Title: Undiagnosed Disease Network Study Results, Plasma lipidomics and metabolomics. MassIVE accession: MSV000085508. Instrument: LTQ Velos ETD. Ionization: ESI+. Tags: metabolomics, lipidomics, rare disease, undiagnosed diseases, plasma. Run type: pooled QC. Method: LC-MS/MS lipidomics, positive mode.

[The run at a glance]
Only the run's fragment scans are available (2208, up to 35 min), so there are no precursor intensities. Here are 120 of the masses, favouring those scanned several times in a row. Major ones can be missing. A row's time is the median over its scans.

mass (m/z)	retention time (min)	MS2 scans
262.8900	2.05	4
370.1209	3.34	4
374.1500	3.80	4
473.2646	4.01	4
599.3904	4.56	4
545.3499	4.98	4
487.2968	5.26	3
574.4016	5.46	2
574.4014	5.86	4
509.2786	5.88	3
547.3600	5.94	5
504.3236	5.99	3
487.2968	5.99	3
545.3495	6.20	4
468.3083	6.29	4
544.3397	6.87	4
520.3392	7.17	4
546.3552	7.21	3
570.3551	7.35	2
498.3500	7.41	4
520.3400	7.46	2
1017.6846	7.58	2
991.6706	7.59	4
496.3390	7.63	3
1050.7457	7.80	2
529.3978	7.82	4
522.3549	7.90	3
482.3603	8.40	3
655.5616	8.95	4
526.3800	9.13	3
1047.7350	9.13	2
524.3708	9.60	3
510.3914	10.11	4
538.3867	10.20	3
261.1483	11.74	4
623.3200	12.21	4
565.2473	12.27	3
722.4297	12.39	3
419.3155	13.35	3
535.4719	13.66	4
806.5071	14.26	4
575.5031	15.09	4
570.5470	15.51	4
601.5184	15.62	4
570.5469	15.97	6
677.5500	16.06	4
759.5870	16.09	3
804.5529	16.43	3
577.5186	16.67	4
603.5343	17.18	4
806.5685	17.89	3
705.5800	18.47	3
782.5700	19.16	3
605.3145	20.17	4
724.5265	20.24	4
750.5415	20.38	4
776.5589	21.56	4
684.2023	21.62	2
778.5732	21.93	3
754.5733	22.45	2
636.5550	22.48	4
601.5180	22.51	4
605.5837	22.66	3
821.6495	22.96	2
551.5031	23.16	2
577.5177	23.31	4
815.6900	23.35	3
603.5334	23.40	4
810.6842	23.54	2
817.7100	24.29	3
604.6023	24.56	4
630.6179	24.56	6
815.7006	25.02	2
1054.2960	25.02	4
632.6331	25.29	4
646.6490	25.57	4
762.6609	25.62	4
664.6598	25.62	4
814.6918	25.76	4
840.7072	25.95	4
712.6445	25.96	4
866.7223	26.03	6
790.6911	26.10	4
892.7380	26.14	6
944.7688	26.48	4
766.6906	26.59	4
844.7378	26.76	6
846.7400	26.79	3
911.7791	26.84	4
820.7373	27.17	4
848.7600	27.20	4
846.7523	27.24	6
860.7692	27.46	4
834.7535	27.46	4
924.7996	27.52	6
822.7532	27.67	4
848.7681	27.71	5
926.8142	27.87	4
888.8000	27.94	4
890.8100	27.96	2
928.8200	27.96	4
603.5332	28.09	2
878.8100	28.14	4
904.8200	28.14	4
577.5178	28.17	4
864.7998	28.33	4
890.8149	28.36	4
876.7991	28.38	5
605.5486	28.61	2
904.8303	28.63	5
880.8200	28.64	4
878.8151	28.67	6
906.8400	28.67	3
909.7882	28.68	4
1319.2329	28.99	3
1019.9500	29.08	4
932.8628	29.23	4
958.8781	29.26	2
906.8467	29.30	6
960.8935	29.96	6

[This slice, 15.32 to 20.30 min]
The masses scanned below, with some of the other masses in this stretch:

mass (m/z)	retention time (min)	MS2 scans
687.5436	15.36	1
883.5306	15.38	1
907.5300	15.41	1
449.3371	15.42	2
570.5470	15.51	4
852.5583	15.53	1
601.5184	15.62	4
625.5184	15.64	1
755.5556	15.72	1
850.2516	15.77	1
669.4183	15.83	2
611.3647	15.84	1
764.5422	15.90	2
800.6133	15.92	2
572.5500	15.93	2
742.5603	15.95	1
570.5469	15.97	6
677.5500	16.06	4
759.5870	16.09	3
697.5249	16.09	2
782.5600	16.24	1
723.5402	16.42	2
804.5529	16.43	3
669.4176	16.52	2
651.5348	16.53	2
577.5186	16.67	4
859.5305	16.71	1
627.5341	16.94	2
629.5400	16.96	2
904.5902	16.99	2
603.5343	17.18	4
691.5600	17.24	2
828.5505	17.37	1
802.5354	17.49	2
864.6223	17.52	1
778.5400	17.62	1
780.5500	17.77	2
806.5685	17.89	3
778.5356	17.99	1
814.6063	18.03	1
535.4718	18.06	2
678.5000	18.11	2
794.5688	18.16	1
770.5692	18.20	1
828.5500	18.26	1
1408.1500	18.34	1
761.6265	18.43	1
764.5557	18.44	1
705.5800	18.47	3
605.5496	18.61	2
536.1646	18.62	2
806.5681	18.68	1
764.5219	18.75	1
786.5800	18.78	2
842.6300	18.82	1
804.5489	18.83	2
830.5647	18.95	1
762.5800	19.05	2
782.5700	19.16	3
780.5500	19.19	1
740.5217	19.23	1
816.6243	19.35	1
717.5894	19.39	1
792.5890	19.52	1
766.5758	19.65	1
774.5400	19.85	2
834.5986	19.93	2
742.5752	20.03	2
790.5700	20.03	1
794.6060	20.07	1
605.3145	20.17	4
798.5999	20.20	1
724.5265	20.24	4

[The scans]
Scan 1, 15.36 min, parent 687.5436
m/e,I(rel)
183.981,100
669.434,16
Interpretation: Ion formula C38H76N2O6P+; adduct and structure open. This scan alone may not settle the call.

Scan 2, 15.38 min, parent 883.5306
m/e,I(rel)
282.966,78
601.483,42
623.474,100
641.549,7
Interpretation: Probably PI 36:3, C45H81O13P, as [M+Na]+. This scan alone may not settle the call. Estimated probability 0.75.

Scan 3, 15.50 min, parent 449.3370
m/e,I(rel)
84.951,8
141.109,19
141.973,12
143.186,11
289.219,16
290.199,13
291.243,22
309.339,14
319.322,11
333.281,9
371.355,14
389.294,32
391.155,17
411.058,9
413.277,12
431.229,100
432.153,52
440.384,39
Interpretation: Tentative composition C26H45N2O4+. This scan alone may not settle the call. Much of the strong signal is not assigned to this ion.

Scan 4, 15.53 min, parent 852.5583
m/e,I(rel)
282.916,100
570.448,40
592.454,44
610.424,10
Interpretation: Tentative composition C43H83NO13P+. This ion alone may not settle the call. Much of the strong signal is not assigned to this ion.

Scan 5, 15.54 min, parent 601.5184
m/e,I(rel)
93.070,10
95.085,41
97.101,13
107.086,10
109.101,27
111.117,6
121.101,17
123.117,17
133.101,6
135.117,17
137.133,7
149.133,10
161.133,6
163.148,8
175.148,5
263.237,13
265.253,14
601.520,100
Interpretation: C39H69O4+; most likely C39H70O5 as [M+H-H2O]+. No structure assigned. Estimated probability 0.84.
Peaks: 93.070 C7H9+; 95.085 C7H11+; 97.101 C7H13+; 107.086 C8H11+; 109.101 C8H13+; 111.117 C8H15+; 121.101 C9H13+; 123.117 C9H15+; 133.101 C10H13+; 135.117 C10H15+; 137.133 C10H17+; 149.133 C11H17+; 161.133 C12H17+; 163.148 C12H19+; 175.148 C13H19+; 263.237 C18H31O+; 265.253 C18H33O+; 601.520 precursor

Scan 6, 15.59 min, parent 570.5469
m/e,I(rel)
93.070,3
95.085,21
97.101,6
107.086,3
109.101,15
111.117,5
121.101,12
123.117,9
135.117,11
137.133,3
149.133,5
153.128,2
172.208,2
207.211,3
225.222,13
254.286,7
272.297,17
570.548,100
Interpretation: By mass alone: 153.128 C10H17O+, 149.133 C11H17+, 137.133 C10H17+, 135.117 C10H15+, 123.117 C9H15+, 121.101 C9H13+, 111.117 C8H15+, 109.101 C8H13+, 107.086 C8H11+, 97.101 C7H13+, 95.085 C7H11+, 93.070 C7H9+. Formula: undetermined. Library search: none.

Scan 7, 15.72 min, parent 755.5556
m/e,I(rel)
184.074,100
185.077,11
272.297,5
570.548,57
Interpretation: Ranked ion formulas (unconfirmed): C45H75N2O7+ 0.17. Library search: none.

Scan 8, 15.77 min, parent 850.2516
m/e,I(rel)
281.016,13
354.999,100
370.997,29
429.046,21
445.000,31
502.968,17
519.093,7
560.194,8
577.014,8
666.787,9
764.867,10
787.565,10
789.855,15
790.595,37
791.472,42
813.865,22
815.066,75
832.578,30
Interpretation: Reads as siloxane background ion. This scan alone may not settle the call. Estimated probability 0.93.

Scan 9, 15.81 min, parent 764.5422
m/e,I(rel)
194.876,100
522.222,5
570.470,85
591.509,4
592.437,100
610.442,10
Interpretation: Tentative composition C40H79NO10P+. This scan alone may not settle the call.

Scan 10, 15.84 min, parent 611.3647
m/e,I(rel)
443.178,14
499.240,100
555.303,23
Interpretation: Tentative composition C40H52O3P+. Estimated probability 0.66.
Structure candidates for C40H51O3P [M+H]+, most likely first: CC(C)(C)c1ccc(OP(Oc2ccc(-c3ccccc3)cc2)Oc2ccc(C(C)(C)C)cc2C(C)(C)C)c(C(C)(C)C)c1 (in silico) 0.10; something else 0.90
Peaks: 443.178 C28H28O3P+; 499.240 C32H36O3P+; 555.303 C36H44O3P+

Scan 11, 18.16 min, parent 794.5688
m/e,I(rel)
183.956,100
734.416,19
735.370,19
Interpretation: Tentative composition C45H81NO8P+. This scan alone may not settle the call. Estimated probability 0.70.

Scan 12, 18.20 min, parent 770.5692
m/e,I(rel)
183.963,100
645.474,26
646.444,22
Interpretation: Tentative composition C43H81NO8P+. This scan alone may not settle the call.

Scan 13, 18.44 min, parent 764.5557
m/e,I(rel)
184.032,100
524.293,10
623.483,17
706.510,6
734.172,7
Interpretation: Tentative composition C44H79NO7P+. This scan alone may not settle the call.

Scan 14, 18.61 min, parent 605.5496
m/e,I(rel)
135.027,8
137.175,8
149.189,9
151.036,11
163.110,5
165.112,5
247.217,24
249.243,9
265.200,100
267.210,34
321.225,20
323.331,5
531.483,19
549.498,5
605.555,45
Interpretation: Ion formula C39H73O4+; adduct and structure open. This scan alone may not settle the call. Much of the strong signal is not assigned to this ion.

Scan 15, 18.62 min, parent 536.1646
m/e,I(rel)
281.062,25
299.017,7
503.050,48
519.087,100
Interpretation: Reads as siloxane background ion. This scan alone may not settle the call. Estimated probability 0.93.

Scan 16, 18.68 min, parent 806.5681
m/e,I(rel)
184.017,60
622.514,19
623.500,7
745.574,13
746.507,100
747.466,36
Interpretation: Tentative composition C46H81NO8P+. This scan alone may not settle the call.

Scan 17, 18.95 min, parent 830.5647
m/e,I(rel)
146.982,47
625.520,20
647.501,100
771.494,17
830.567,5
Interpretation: C46H82NNaO8P+; most likely C46H82NO8P as [M+Na]+. No structure assigned. Estimated probability 0.78.
Peaks: 146.982 C2H5NaO4P+; 771.494 C43H73NaO8P+; 830.567 precursor

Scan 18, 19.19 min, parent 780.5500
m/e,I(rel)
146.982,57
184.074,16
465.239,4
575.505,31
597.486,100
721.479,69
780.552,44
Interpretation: C42H80NNaO8P+; most likely C42H80NO8P as [M+Na]+. No structure assigned. Estimated probability 0.83.
Peaks: 146.982 C2H5NaO4P+; 465.239 C23H39NaO6P+; 575.505 C37H67O4+; 721.479 C39H71NaO8P+; 780.552 precursor

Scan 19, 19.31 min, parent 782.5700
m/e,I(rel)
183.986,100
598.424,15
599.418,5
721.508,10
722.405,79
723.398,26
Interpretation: Tentative composition C44H81NO8P+. This scan alone may not settle the call.

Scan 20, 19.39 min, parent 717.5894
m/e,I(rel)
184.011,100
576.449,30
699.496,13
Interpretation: Tentative composition C40H82N2O6P+. This scan alone may not settle the call.

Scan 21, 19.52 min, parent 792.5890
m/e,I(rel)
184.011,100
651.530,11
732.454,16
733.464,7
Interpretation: Tentative composition C46H83NO7P+.

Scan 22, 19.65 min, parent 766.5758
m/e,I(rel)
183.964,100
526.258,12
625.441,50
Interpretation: Ion formula C44H81NO7P+; adduct and structure open. This scan alone may not settle the call. Estimated probability 0.95.
Peaks: 183.964 C2H3NO7P+

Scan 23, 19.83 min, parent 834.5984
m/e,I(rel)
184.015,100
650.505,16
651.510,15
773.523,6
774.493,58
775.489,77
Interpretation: Tentative composition C48H85NO8P+. This scan alone may not settle the call. Much of the strong signal is not assigned to this ion.

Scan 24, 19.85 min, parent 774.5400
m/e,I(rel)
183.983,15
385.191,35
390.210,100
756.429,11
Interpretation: Ion formula C45H77NO7P+; adduct and structure open. Estimated probability 0.97. Class: Glycerophospholipids. This scan alone may not settle the call.

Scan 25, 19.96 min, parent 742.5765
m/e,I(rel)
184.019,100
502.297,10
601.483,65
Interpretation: Tentative composition C42H81NO7P+. This scan alone may not settle the call. Much of the strong signal is not assigned to this ion.

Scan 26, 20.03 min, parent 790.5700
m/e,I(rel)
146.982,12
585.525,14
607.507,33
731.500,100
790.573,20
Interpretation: C44H82NNaO7P+; most likely C44H82NO7P as [M+Na]+. No structure assigned. Estimated probability 0.77.
Peaks: 146.982 C2H5NaO4P+; 585.525 C39H69O3+; 731.500 C41H73NaO7P+; 790.573 precursor

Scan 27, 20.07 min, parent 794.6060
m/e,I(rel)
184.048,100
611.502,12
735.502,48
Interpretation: Ion formula C46H85NO7P+; adduct and structure open. This scan alone may not settle the call. Much of the strong signal is not assigned to this ion.

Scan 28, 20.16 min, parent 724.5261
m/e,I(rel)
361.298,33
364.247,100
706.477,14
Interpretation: Ion formula C41H75NO7P+; adduct and structure open. This scan alone may not settle the call. Estimated probability 0.97.
Peaks: 361.298 C23H39NO2+•; 364.247 C21H34NO4+

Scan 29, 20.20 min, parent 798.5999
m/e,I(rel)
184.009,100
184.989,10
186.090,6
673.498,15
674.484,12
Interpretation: Tentative composition C45H85NO8P+. This scan alone may not settle the call.

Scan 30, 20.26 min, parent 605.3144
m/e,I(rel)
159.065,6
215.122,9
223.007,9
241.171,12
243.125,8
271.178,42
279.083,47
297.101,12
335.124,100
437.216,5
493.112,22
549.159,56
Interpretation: Ion formula C33H51O6P2+; adduct and structure open. This scan alone may not settle the call. Much of the strong signal is not assigned to this ion.

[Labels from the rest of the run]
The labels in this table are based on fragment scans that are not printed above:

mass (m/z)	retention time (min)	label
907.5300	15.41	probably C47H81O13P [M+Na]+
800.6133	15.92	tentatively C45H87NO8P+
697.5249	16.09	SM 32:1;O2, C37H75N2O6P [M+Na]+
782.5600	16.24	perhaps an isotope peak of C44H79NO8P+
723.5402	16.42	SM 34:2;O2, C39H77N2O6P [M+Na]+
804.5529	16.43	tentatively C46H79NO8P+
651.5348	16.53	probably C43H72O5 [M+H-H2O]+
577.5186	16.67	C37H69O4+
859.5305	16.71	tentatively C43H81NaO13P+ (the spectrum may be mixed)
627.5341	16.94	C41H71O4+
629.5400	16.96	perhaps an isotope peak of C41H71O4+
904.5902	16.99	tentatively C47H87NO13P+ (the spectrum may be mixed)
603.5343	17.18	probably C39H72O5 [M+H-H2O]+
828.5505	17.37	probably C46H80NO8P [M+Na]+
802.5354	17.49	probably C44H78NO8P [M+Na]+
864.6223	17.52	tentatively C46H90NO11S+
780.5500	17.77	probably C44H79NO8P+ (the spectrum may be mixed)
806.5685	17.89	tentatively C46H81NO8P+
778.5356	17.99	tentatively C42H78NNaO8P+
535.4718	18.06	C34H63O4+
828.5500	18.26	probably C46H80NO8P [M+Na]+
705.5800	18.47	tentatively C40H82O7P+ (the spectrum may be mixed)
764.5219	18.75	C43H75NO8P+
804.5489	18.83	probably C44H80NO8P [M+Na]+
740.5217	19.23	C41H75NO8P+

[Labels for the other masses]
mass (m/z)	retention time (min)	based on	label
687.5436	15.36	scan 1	probably C38H76N2O6P+
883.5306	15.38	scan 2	likely PI 36:3, C45H81O13P [M+Na]+
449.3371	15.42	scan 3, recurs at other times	tentatively C26H45N2O4+ (the spectrum may be mixed) (perhaps background, or a peak's tail)
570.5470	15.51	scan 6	unlabelled
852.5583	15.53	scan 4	tentatively C43H83NO13P+ (the spectrum may be mixed)
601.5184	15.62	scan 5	probably C39H70O5 [M+H-H2O]+
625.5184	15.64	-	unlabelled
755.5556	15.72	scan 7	unlabelled
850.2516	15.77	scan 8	probably a siloxane background ion
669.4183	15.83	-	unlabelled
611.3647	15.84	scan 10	tentatively C40H52O3P+
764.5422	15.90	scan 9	tentatively C40H79NO10P+
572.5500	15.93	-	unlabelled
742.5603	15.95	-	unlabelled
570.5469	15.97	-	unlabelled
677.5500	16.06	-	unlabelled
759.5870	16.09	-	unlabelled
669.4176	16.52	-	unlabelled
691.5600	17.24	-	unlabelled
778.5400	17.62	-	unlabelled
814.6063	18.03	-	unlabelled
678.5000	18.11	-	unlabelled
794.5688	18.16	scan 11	tentatively C45H81NO8P+
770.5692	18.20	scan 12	tentatively C43H81NO8P+
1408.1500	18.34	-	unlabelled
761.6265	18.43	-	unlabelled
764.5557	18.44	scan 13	tentatively C44H79NO7P+
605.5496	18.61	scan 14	probably C39H73O4+ (the spectrum may be mixed)
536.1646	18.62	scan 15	probably a siloxane background ion
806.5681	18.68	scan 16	tentatively C46H81NO8P+
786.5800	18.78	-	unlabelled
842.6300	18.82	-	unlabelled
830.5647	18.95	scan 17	probably C46H82NO8P [M+Na]+
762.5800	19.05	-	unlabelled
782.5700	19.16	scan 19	tentatively C44H81NO8P+
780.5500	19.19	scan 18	probably C42H80NO8P [M+Na]+
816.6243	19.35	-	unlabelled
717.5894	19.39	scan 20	tentatively C40H82N2O6P+
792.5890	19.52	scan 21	tentatively C46H83NO7P+
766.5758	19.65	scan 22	probably C44H81NO7P+
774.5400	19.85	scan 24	probably C45H77NO7P+
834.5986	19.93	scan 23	tentatively C48H85NO8P+ (the spectrum may be mixed)
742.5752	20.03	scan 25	tentatively C42H81NO7P+ (the spectrum may be mixed)
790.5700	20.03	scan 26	probably C44H82NO7P [M+Na]+
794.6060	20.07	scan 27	probably C46H85NO7P+ (the spectrum may be mixed)
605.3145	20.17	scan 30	probably C33H51O6P2+ (the spectrum may be mixed)
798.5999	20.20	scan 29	tentatively C45H85NO8P+
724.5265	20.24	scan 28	probably C41H75NO7P+